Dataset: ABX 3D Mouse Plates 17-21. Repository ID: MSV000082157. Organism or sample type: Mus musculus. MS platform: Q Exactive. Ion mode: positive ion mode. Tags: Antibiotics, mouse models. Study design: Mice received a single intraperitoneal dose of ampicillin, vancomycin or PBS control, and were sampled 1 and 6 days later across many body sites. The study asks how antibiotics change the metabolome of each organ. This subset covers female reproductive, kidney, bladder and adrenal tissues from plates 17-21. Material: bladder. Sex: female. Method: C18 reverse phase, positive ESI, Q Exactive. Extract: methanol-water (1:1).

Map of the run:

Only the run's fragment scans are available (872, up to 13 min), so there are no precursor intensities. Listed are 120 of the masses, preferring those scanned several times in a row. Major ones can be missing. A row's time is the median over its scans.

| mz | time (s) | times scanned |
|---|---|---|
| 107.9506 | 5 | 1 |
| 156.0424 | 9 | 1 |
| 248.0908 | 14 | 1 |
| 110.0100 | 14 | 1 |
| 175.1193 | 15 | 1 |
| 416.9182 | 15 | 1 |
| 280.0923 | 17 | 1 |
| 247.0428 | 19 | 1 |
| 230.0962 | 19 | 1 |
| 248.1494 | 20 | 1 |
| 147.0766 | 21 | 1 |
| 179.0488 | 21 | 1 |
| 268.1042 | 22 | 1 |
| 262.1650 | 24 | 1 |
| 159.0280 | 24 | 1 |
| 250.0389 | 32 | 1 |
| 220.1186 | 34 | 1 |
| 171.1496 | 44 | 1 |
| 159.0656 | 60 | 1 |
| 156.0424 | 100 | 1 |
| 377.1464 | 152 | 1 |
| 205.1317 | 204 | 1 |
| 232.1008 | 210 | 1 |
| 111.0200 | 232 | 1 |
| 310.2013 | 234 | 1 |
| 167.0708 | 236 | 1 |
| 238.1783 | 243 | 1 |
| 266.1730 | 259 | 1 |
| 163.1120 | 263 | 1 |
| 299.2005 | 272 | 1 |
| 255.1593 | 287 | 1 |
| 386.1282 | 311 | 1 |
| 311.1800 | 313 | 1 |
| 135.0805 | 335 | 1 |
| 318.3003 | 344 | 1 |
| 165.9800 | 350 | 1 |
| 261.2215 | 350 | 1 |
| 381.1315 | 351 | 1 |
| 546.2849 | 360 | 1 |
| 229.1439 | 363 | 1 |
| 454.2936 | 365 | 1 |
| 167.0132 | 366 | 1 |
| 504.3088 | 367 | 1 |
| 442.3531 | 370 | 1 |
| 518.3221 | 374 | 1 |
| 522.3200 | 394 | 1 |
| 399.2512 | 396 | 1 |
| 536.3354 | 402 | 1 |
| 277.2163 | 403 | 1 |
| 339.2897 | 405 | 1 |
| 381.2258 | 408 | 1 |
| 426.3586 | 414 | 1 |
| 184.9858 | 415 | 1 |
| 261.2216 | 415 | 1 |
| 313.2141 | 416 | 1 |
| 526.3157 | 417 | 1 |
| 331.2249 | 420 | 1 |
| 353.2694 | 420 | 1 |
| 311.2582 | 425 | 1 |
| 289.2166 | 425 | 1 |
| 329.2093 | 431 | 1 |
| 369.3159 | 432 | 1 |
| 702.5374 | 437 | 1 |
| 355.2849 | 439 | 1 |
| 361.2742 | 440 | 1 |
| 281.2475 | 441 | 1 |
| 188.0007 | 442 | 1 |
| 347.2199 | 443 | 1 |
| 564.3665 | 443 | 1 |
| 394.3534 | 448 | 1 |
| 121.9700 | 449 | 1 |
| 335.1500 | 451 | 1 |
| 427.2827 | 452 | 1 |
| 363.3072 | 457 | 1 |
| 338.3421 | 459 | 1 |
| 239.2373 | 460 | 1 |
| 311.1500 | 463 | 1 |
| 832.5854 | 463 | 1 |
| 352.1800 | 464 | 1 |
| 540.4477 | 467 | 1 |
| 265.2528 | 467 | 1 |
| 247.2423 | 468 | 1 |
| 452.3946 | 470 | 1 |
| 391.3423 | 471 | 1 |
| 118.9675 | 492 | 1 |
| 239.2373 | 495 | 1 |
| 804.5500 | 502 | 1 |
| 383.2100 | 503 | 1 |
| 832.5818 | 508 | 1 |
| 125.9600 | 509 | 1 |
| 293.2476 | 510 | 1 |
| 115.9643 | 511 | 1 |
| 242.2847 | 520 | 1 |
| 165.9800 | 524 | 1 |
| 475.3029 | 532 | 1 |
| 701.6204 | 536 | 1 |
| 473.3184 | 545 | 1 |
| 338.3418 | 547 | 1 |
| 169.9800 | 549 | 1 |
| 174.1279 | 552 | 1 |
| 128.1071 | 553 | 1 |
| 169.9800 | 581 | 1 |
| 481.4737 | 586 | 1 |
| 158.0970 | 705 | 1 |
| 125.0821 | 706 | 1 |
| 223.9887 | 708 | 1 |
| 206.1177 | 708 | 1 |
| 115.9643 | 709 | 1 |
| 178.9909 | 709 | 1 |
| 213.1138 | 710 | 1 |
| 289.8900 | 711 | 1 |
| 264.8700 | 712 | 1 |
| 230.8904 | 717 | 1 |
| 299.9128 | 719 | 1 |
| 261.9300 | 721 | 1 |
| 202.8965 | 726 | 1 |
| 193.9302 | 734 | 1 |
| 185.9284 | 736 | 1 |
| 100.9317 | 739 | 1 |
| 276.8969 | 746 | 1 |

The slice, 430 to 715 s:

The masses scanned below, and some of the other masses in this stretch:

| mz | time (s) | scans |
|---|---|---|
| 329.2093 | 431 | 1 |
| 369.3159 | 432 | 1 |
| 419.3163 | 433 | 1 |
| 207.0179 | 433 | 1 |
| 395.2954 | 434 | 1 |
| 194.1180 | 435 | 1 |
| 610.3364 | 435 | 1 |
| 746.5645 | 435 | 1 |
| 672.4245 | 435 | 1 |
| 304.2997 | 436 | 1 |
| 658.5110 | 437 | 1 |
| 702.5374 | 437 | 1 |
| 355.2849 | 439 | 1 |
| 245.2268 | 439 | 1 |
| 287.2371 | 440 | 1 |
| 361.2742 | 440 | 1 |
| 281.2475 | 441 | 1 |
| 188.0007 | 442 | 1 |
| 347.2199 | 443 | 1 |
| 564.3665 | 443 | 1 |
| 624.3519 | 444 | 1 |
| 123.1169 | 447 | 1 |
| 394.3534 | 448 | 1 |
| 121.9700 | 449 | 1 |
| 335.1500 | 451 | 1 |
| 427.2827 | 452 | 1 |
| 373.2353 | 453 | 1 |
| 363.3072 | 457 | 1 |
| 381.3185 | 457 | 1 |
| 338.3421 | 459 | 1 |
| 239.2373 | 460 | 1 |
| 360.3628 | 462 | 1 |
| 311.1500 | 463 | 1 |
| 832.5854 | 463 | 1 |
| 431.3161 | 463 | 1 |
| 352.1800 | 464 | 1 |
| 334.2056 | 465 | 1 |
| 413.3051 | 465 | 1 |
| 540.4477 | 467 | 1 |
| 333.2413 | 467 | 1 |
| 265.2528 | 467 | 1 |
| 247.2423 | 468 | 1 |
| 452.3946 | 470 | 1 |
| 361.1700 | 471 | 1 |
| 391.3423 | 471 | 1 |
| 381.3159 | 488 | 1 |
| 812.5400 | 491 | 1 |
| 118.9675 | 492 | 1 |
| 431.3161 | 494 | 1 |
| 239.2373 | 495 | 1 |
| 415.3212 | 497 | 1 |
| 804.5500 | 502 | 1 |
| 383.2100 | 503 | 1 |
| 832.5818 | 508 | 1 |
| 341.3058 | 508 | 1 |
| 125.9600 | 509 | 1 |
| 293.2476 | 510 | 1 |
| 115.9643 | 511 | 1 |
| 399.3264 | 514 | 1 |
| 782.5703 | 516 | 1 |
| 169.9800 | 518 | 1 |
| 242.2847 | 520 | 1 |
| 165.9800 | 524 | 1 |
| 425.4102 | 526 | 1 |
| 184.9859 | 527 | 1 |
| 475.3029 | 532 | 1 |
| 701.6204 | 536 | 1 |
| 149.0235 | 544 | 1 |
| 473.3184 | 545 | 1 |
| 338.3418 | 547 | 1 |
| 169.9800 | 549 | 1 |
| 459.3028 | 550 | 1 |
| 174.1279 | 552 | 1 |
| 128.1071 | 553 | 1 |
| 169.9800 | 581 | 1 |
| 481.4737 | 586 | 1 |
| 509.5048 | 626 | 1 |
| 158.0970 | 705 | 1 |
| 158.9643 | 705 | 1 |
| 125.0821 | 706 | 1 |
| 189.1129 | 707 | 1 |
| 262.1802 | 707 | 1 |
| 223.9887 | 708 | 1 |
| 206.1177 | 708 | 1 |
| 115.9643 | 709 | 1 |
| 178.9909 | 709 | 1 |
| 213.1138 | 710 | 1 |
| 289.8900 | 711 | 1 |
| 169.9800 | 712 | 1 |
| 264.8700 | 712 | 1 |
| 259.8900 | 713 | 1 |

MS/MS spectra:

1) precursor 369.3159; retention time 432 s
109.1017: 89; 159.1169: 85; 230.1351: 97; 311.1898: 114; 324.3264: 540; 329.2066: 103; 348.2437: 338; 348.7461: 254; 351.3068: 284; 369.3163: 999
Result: Tentative composition C26H41O+. This scan alone may not settle the call.

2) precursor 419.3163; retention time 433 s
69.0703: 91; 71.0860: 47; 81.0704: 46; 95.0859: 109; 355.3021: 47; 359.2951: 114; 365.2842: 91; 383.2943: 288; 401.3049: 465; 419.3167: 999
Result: Composition C26H43O4+; not identified further. Estimated probability 0.99.
Fragment ions:
69.0703 = C5H9+
71.0860 = C5H11+
81.0704 = C6H9+
95.0859 = C7H11+
359.2951 = C24H39O2+
365.2842 = C26H37O+
383.2943 = C26H39O2+
401.3049 = C26H41O3+
419.3167 = C26H43O4+ precursor

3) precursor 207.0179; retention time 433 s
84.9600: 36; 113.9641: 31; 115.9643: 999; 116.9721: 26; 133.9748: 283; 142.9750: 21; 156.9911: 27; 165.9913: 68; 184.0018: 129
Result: Reads as inorganic or metal-containing ion. Estimated probability 0.80.

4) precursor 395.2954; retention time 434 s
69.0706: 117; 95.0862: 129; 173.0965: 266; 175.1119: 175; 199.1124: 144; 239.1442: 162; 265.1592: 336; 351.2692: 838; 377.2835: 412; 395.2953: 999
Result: Composition C27H39O2+; not identified further. Estimated probability 1.00.
Fragment ions:
69.0706 = C5H9+
95.0862 = C7H11+
173.0965 = C12H13O+
175.1119 = C12H15O+
199.1124 = C14H15O+
239.1442 = C17H19O+
265.1592 = C19H21O+
351.2692 = C25H35O+
377.2835 = C27H37O+
395.2953 = C27H39O2+ precursor

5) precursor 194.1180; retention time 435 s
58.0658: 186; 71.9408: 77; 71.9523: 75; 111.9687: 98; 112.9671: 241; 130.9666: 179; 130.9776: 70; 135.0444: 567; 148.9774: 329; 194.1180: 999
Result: Tentatively (4-carboxyphenyl)methyl-trimethylazanium, C[N+](C)(C)Cc1ccc(C(=O)O)cc1 (C11H16NO2, [M]+).

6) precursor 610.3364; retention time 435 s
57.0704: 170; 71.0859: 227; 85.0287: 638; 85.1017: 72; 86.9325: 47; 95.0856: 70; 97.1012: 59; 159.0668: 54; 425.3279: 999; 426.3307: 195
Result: Composition C28H53NO11P+; not identified further. Estimated probability 0.98.
Fragment ions:
57.0704 = C4H9+
71.0859 = C5H11+
85.0287 = C4H5O2+
85.1017 = C6H13+
95.0856 = C7H11+
97.1012 = C7H13+
425.3279 = C25H45O5+

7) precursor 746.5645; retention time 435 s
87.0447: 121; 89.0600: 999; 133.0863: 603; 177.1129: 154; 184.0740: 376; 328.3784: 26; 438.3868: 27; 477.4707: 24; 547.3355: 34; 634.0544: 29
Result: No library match. Formula: undetermined. By mass alone: 133.0863 C6H13O3+, 89.0600 C4H9O2+, 87.0447 C4H7O2+.

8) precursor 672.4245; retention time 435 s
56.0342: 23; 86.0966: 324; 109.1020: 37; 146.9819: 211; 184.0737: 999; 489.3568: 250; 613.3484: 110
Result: Tentative composition C33H64NNaO9P+. Estimated probability 0.63.
Fragment ions:
86.0966 = C5H12N+
146.9819 = C2H5NaO4P+
613.3484 = C30H55NaO9P+

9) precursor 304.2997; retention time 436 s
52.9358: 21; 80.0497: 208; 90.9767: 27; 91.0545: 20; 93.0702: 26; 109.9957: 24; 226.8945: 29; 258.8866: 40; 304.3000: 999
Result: Composition C21H38N+; not identified further. This scan alone may not settle the call. Estimated probability 0.97.
Fragment ions:
80.0497 = C5H6N+
91.0545 = C7H7+
93.0702 = C7H9+
304.3000 = C21H38N+ precursor

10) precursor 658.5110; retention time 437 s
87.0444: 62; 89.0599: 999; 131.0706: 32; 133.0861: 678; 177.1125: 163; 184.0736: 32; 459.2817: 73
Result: Ion C33H72NO11+, likely [M+NH4]+ of C33H68O11; structure open. Estimated probability 0.78.
Fragment ions:
87.0444 = C4H7O2+
89.0599 = C4H9O2+
133.0861 = C6H13O3+
177.1125 = C8H17O4+
459.2817 = C20H43O11+
Structure candidates for C33H68O11 [M+NH4]+, most likely first:
C13-Alcohol-10-ethoxylate, CCCCCCCCCCCCCOCCOCCOCCOCCOCCOCCOCCOCCOCCOCCO 23%
CCCCCCCCCCCC(C)OCCOCCOCCOCCOCCOCCOCCOCCOCCOCCO 20%
CC(C)CCCCCCCCCCOCCOCCOCCOCCOCCOCCOCCOCCOCCOCCO 5%
something else 52%

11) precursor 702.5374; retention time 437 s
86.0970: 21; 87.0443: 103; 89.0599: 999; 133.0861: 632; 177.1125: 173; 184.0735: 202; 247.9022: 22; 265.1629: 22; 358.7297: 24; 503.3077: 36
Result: Ion C35H76NO12+, likely [M+NH4]+ of C35H72O12; structure open. Estimated probability 0.85.
Fragment ions:
87.0443 = C4H7O2+
89.0599 = C4H9O2+
133.0861 = C6H13O3+
177.1125 = C8H17O4+
Structure candidates for C35H72O12 [M+NH4]+, most likely first:
CCCCCCCCCCCCCOCCOCCOCCOCCOCCOCCOCCOCCOCCOCCOCCO 46%
CC(C)CCCCCCCCCCOCCOCCOCCOCCOCCOCCOCCOCCOCCOCCOCCO 4%
something else 50%

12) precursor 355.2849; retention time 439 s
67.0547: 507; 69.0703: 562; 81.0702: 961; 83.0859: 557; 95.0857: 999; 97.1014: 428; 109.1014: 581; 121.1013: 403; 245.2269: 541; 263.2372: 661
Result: Ion C21H39O4+, likely [M+H]+ of C21H38O4; structure open. Estimated probability 0.97.
Fragment ions:
67.0547 = C5H7+
69.0703 = C5H9+
81.0702 = C6H9+
83.0859 = C6H11+
95.0857 = C7H11+
97.1014 = C7H13+
109.1014 = C8H13+
121.1013 = C9H13+
245.2269 = C18H29+
263.2372 = C18H31O+

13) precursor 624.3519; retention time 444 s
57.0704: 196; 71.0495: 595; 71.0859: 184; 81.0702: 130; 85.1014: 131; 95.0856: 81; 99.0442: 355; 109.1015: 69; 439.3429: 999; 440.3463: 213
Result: Composition C29H55NO11P+; not identified further. Estimated probability 0.98.
Fragment ions:
57.0704 = C4H9+
71.0495 = C4H7O+
71.0859 = C5H11+
81.0702 = C6H9+
85.1014 = C6H13+
95.0856 = C7H11+
99.0442 = C5H7O2+
109.1015 = C8H13+
439.3429 = C26H47O5+

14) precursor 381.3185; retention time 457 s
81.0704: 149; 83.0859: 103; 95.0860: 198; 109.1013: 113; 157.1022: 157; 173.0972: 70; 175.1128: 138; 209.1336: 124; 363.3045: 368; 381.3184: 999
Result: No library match. Formula: undetermined. By mass alone: 109.1013 C8H13+, 95.0860 C7H11+, 83.0859 C6H11+, 81.0704 C6H9+.

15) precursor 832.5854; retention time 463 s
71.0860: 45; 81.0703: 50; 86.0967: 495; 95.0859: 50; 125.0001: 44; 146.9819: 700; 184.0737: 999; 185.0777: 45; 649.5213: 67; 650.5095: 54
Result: Tentative composition C46H84NNaO8P+. Estimated probability 0.81.
Fragment ions:
71.0860 = C5H11+
81.0703 = C6H9+
86.0967 = C5H12N+
95.0859 = C7H11+
146.9819 = C2H5NaO4P+
649.5213 = C43H69O4+

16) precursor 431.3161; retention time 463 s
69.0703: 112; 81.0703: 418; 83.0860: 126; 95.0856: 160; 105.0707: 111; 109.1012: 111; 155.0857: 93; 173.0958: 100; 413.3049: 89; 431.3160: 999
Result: Composition C27H43O4+; not identified further. Estimated probability 0.99.
Fragment ions:
69.0703 = C5H9+
81.0703 = C6H9+
83.0860 = C6H11+
95.0856 = C7H11+
105.0707 = C8H9+
109.1012 = C8H13+
155.0857 = C12H11+
173.0958 = C12H13O+
413.3049 = C27H41O3+
431.3160 = C27H43O4+ precursor

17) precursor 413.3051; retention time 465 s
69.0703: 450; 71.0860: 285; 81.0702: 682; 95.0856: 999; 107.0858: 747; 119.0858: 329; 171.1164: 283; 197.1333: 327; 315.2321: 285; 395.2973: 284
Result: Composition C27H41O3+; not identified further. Estimated probability 0.99.
Fragment ions:
69.0703 = C5H9+
71.0860 = C5H11+
81.0702 = C6H9+
95.0856 = C7H11+
107.0858 = C8H11+
119.0858 = C9H11+
171.1164 = C13H15+
197.1333 = C15H17+
315.2321 = C21H31O2+

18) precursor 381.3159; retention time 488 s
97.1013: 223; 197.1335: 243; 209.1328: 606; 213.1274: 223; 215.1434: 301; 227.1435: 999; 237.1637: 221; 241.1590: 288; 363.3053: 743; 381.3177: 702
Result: Composition C27H41O+; not identified further. Estimated probability 0.99.
Fragment ions:
97.1013 = C7H13+
197.1335 = C15H17+
209.1328 = C16H17+
213.1274 = C15H17O+
215.1434 = C15H19O+
227.1435 = C16H19O+
237.1637 = C18H21+
241.1590 = C17H21O+
363.3053 = C27H39+
381.3177 = C27H41O+ precursor

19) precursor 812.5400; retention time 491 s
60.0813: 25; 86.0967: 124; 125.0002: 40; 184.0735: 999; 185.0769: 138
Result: Composition C44H79NO10P+; not identified further. Estimated probability 0.97.
Fragment ions:
86.0967 = C5H12N+
184.0735 = C5H15NO4P+

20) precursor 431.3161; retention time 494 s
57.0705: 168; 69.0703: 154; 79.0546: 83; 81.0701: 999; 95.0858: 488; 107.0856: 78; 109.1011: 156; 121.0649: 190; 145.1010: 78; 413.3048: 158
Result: Composition C27H43O4+; not identified further. Estimated probability 1.00.
Fragment ions:
57.0705 = C4H9+
69.0703 = C5H9+
79.0546 = C6H7+
81.0701 = C6H9+
95.0858 = C7H11+
107.0856 = C8H11+
109.1011 = C8H13+
121.0649 = C8H9O+
145.1010 = C11H13+
413.3048 = C27H41O3+

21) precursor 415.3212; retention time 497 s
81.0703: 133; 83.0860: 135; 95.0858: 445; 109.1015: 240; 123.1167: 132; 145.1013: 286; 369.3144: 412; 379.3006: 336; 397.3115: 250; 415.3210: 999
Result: Composition C27H43O3+; not identified further. Estimated probability 0.99.
Fragment ions:
81.0703 = C6H9+
83.0860 = C6H11+
95.0858 = C7H11+
109.1015 = C8H13+
123.1167 = C9H15+
145.1013 = C11H13+
369.3144 = C26H41O+
379.3006 = C27H39O+
397.3115 = C27H41O2+
415.3210 = C27H43O3+ precursor

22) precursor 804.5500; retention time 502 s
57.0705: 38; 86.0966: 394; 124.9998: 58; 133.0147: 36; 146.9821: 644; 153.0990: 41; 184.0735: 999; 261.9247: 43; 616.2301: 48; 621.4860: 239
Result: [M+H]+ of PC 38:7, C46H78NO8P. Estimated probability 0.90.
Fragment ions:
86.0966 = C5H12N+
124.9998 = C2H6O4P+
184.0735 = C5H15NO4P+
621.4860 = C34H70O7P+

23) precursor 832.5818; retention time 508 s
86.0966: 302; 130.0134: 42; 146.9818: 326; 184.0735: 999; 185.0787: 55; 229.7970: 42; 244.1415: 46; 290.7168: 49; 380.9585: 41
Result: Ion C48H83NO8P+, likely [M+H]+ of C48H82NO8P; structure open. Estimated probability 0.95. Class: Glycerophospholipids.
Fragment ions:
86.0966 = C5H12N+
130.0134 = C4H4NO4+
184.0735 = C5H15NO4P+

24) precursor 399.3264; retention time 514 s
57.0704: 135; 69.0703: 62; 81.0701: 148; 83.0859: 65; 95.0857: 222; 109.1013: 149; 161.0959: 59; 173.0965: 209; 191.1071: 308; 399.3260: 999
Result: Composition C27H43O2+; not identified further. Estimated probability 1.00.
Fragment ions:
57.0704 = C4H9+
69.0703 = C5H9+
81.0701 = C6H9+
83.0859 = C6H11+
95.0857 = C7H11+
109.1013 = C8H13+
161.0959 = C11H13O+
173.0965 = C12H13O+
191.1071 = C12H15O2+
399.3260 = C27H43O2+ precursor

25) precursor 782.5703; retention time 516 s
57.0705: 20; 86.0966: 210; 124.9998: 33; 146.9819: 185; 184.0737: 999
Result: Composition C42H82NNaO8P+; not identified further. Estimated probability 0.95.
Fragment ions:
86.0966 = C5H12N+
146.9819 = C2H5NaO4P+

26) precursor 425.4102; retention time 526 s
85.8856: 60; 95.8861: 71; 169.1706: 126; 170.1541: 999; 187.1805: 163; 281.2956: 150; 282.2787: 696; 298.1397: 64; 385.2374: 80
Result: Ion C26H53N2O2+, likely [M+H]+ of C26H52N2O2; structure open. Estimated probability 0.97.
Fragment ions:
169.1706 = C10H21N2+
170.1541 = C10H20NO+
187.1805 = C10H23N2O+
281.2956 = C18H37N2+
282.2787 = C18H36NO+
Structure candidates for C26H52N2O2 [M+H]+, most likely first:
CCCCCCCCCCCCCCCC(=O)NCCNC(=O)CCCCCCC (in silico) 20%
something else 80%

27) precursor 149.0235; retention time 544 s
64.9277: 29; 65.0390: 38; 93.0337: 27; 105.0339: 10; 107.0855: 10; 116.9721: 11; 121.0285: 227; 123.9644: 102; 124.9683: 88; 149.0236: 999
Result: Composition C8H5O3+; not identified further. Estimated probability 0.99.
Fragment ions:
65.0390 = C5H5+
93.0337 = C6H5O+
105.0339 = C7H5O+
121.0285 = C7H5O2+
149.0236 = C8H5O3+ precursor

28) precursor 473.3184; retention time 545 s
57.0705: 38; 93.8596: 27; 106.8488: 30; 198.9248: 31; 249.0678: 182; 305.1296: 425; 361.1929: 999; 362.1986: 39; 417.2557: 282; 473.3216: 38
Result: Ion C29H46O3P+, likely [M+H]+ of C29H45O3P; structure open. Estimated probability 0.93. Class: Benzene and substituted derivatives.
Fragment ions:
249.0678 = C13H14O3P+
305.1296 = C17H22O3P+
361.1929 = C21H30O3P+
417.2557 = C25H38O3P+
473.3216 = C29H46O3P+ precursor
Structure candidates for C29H45O3P [M+H]+, most likely first:
CC(C)(C)c1ccc(OP(C)(=O)Oc2ccc(C(C)(C)C)cc2C(C)(C)C)c(C(C)(C)C)c1 25%
bis(2,4-ditert-butylphenyl) methyl phosphite, COP(Oc1ccc(C(C)(C)C)cc1C(C)(C)C)Oc1ccc(C(C)(C)C)cc1C(C)(C)C 14%
Cc1cc(C(C)(C)C)c(OP(O)Oc2ccc(C(C)(C)C)cc2C(C)(C)C)c(C(C)(C)C)c1 11%
something else 50%

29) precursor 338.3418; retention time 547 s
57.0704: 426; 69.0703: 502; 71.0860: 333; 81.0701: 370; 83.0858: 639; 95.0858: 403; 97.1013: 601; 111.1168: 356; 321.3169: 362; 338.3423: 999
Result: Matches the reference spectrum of FA 22:1 amide: C22H43NO, ion [M+H]+. The chain is known only by its carbons and double bonds.
Fragment ions:
57.0704 = C4H9+
69.0703 = C5H9+
71.0860 = C5H11+
81.0701 = C6H9+
83.0858 = C6H11+
95.0858 = C7H11+
97.1013 = C7H13+
111.1168 = C8H15+
321.3169 = C22H41O+
338.3423 = C22H44NO+ precursor

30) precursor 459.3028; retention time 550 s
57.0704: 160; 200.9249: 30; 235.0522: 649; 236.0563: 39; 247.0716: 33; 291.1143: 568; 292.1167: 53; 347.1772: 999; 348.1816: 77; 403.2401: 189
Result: Ion C28H44O3P+, likely [M+H]+ of C28H43O3P; structure open. Estimated probability 0.91.
Fragment ions:
57.0704 = C4H9+
235.0522 = C12H12O3P+
291.1143 = C16H20O3P+
347.1772 = C20H28O3P+
403.2401 = C24H36O3P+
Structure candidates for C28H43O3P [M+H]+, most likely first:
bis(2,4-ditert-butylphenyl) hydrogen phosphite, CC(C)(C)c1ccc(OP(O)Oc2ccc(C(C)(C)C)cc2C(C)(C)C)c(C(C)(C)C)c1 49%
bis(3,5-ditert-butylphenyl) hydrogen phosphite, CC(C)(C)c1cc(OP(O)Oc2cc(C(C)(C)C)cc(C(C)(C)C)c2)cc(C(C)(C)C)c1 3%
bis(3,4-ditert-butylphenyl) hydrogen phosphite, CC(C)(C)c1ccc(OP(O)Oc2ccc(C(C)(C)C)c(C(C)(C)C)c2)cc1C(C)(C)C 3%
something else 45%

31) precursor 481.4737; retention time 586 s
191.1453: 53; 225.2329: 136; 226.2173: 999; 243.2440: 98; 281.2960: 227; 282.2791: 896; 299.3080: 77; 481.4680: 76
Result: Ion C30H61N2O2+, likely [M+H]+ of C30H60N2O2; structure open. Estimated probability 0.96.
Fragment ions:
225.2329 = C14H29N2+
226.2173 = C14H28NO+
243.2440 = C14H31N2O+
281.2960 = C18H37N2+
282.2791 = C18H36NO+
481.4680 = C30H61N2O2+ precursor
Structure candidates for C30H60N2O2 [M+H]+, most likely first:
CCCCCCCCCCCCCCCC(=O)NCCNC(=O)CCCCCCCCCCC (in silico) 18%
something else 82%

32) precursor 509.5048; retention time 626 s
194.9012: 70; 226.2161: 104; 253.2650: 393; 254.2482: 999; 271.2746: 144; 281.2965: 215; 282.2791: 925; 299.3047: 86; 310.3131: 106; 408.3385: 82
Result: Ion C32H65N2O2+, likely [M+H]+ of C32H64N2O2; structure open. Estimated probability 0.92.
Fragment ions:
226.2161 = C14H28NO+
253.2650 = C16H33N2+
254.2482 = C16H32NO+
271.2746 = C16H35N2O+
281.2965 = C18H37N2+
282.2791 = C18H36NO+
Structure candidates for C32H64N2O2 [M+H]+, most likely first:
N-[2-(tetradecanoylamino)ethyl]hexadecanamide, CCCCCCCCCCCCCCCC(=O)NCCNC(=O)CCCCCCCCCCCCC 50%
something else 50%

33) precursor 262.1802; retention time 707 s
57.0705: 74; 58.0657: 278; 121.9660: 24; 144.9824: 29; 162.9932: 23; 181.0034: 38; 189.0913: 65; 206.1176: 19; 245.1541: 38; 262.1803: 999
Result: Composition C16H24NO2+; not identified further. Estimated probability 1.00.
Fragment ions:
57.0705 = C4H9+
58.0657 = C3H8N+
189.0913 = C12H13O2+
206.1176 = C12H16NO2+
245.1541 = C16H21O2+
262.1803 = C16H24NO2+ precursor

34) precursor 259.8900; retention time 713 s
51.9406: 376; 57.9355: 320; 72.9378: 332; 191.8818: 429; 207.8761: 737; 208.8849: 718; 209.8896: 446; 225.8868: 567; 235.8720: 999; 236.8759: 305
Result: Reads as inorganic or metal-containing ion. Estimated probability 0.80.

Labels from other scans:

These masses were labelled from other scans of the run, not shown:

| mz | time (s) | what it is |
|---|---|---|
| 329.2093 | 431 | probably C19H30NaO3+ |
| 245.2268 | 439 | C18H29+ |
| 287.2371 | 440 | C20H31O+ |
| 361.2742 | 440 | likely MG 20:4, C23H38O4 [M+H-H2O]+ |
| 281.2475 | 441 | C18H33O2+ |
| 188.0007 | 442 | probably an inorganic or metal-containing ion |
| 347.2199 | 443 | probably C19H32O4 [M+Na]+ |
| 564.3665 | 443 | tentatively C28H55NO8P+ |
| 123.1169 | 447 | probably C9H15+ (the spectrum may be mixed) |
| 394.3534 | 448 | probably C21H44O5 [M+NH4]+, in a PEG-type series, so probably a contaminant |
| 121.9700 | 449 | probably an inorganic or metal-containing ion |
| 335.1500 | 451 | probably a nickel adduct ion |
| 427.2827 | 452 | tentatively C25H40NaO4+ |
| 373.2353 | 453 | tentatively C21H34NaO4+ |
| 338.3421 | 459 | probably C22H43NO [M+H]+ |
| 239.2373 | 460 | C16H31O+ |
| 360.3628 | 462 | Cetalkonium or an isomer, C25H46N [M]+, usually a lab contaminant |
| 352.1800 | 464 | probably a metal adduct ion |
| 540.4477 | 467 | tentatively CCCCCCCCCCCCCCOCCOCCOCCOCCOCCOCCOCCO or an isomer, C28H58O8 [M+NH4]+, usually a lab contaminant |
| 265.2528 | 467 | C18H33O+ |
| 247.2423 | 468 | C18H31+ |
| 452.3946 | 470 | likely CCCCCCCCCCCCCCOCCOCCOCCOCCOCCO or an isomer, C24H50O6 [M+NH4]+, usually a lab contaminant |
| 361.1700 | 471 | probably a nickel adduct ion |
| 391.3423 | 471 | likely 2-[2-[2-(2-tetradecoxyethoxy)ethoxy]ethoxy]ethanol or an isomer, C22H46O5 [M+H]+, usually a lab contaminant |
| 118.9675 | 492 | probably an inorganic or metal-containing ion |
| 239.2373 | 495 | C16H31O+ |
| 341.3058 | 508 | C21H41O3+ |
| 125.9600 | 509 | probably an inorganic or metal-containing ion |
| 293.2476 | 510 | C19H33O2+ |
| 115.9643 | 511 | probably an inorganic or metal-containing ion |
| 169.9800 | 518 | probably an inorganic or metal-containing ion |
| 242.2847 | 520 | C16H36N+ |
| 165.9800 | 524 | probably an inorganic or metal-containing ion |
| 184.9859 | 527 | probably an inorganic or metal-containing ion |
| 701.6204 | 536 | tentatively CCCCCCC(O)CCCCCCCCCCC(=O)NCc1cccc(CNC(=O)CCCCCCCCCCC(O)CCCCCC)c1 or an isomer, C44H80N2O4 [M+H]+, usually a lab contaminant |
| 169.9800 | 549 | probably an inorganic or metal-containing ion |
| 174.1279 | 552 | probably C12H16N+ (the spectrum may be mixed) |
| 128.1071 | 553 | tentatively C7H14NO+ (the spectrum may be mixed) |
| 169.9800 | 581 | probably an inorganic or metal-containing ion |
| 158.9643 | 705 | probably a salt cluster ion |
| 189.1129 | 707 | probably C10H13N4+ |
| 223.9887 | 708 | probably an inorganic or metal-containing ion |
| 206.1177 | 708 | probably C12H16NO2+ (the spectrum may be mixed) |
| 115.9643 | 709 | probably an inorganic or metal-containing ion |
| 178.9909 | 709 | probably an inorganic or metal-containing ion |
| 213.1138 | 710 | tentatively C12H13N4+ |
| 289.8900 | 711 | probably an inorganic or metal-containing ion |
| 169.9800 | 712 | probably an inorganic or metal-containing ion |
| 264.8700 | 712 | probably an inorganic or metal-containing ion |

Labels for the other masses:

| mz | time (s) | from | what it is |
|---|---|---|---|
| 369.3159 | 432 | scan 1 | tentatively C26H41O+ |
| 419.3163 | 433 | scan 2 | C26H43O4+ |
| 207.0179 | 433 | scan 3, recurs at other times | probably an inorganic or metal-containing ion (perhaps background, or a peak's tail) |
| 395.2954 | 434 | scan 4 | C27H39O2+ |
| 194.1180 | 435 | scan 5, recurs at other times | tentatively (4-carboxyphenyl)methyl-trimethylazanium, C11H16NO2 [M]+, usually a lab contaminant (perhaps background, or a peak's tail) |
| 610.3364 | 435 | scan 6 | C28H53NO11P+ |
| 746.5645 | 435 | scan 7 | unknown |
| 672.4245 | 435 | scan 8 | tentatively C33H64NNaO9P+ |
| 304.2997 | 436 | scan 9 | probably C21H38N+ |
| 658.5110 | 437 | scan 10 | probably C33H68O11 [M+NH4]+ |
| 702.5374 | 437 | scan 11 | probably C35H72O12 [M+NH4]+ |
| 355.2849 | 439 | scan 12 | probably C21H38O4 [M+H]+ |
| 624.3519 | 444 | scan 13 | C29H55NO11P+ |
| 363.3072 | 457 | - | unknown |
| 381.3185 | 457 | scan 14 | unknown |
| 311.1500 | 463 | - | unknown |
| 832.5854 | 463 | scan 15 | tentatively C46H84NNaO8P+ |
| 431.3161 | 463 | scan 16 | C27H43O4+ |
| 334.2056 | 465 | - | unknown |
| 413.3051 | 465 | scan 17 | C27H41O3+ |
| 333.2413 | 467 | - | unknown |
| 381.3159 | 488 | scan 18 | C27H41O+ |
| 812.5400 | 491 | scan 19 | C44H79NO10P+ |
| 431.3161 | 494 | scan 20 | C27H43O4+ |
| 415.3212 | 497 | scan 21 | C27H43O3+ |
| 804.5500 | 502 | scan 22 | PC 38:7, C46H78NO8P [M+H]+ |
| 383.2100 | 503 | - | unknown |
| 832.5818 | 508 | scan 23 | probably C48H82NO8P [M+H]+ |
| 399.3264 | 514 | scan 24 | C27H43O2+ |
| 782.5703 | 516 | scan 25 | C42H82NNaO8P+ |
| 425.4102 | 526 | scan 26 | probably C26H52N2O2 [M+H]+ |
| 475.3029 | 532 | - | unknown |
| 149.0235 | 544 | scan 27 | C8H5O3+ |
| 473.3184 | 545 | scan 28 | probably C29H45O3P [M+H]+ |
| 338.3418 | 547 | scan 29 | putatively FA 22:1 amide, C22H43NO [M+H]+, usually a lab contaminant |
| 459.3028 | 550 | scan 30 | probably C28H43O3P [M+H]+ |
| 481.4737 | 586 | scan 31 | probably C30H60N2O2 [M+H]+ |
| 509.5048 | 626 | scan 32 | probably C32H64N2O2 [M+H]+ |
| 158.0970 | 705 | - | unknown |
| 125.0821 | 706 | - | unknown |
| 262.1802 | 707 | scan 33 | C16H24NO2+ |
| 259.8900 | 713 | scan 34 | probably an inorganic or metal-containing ion |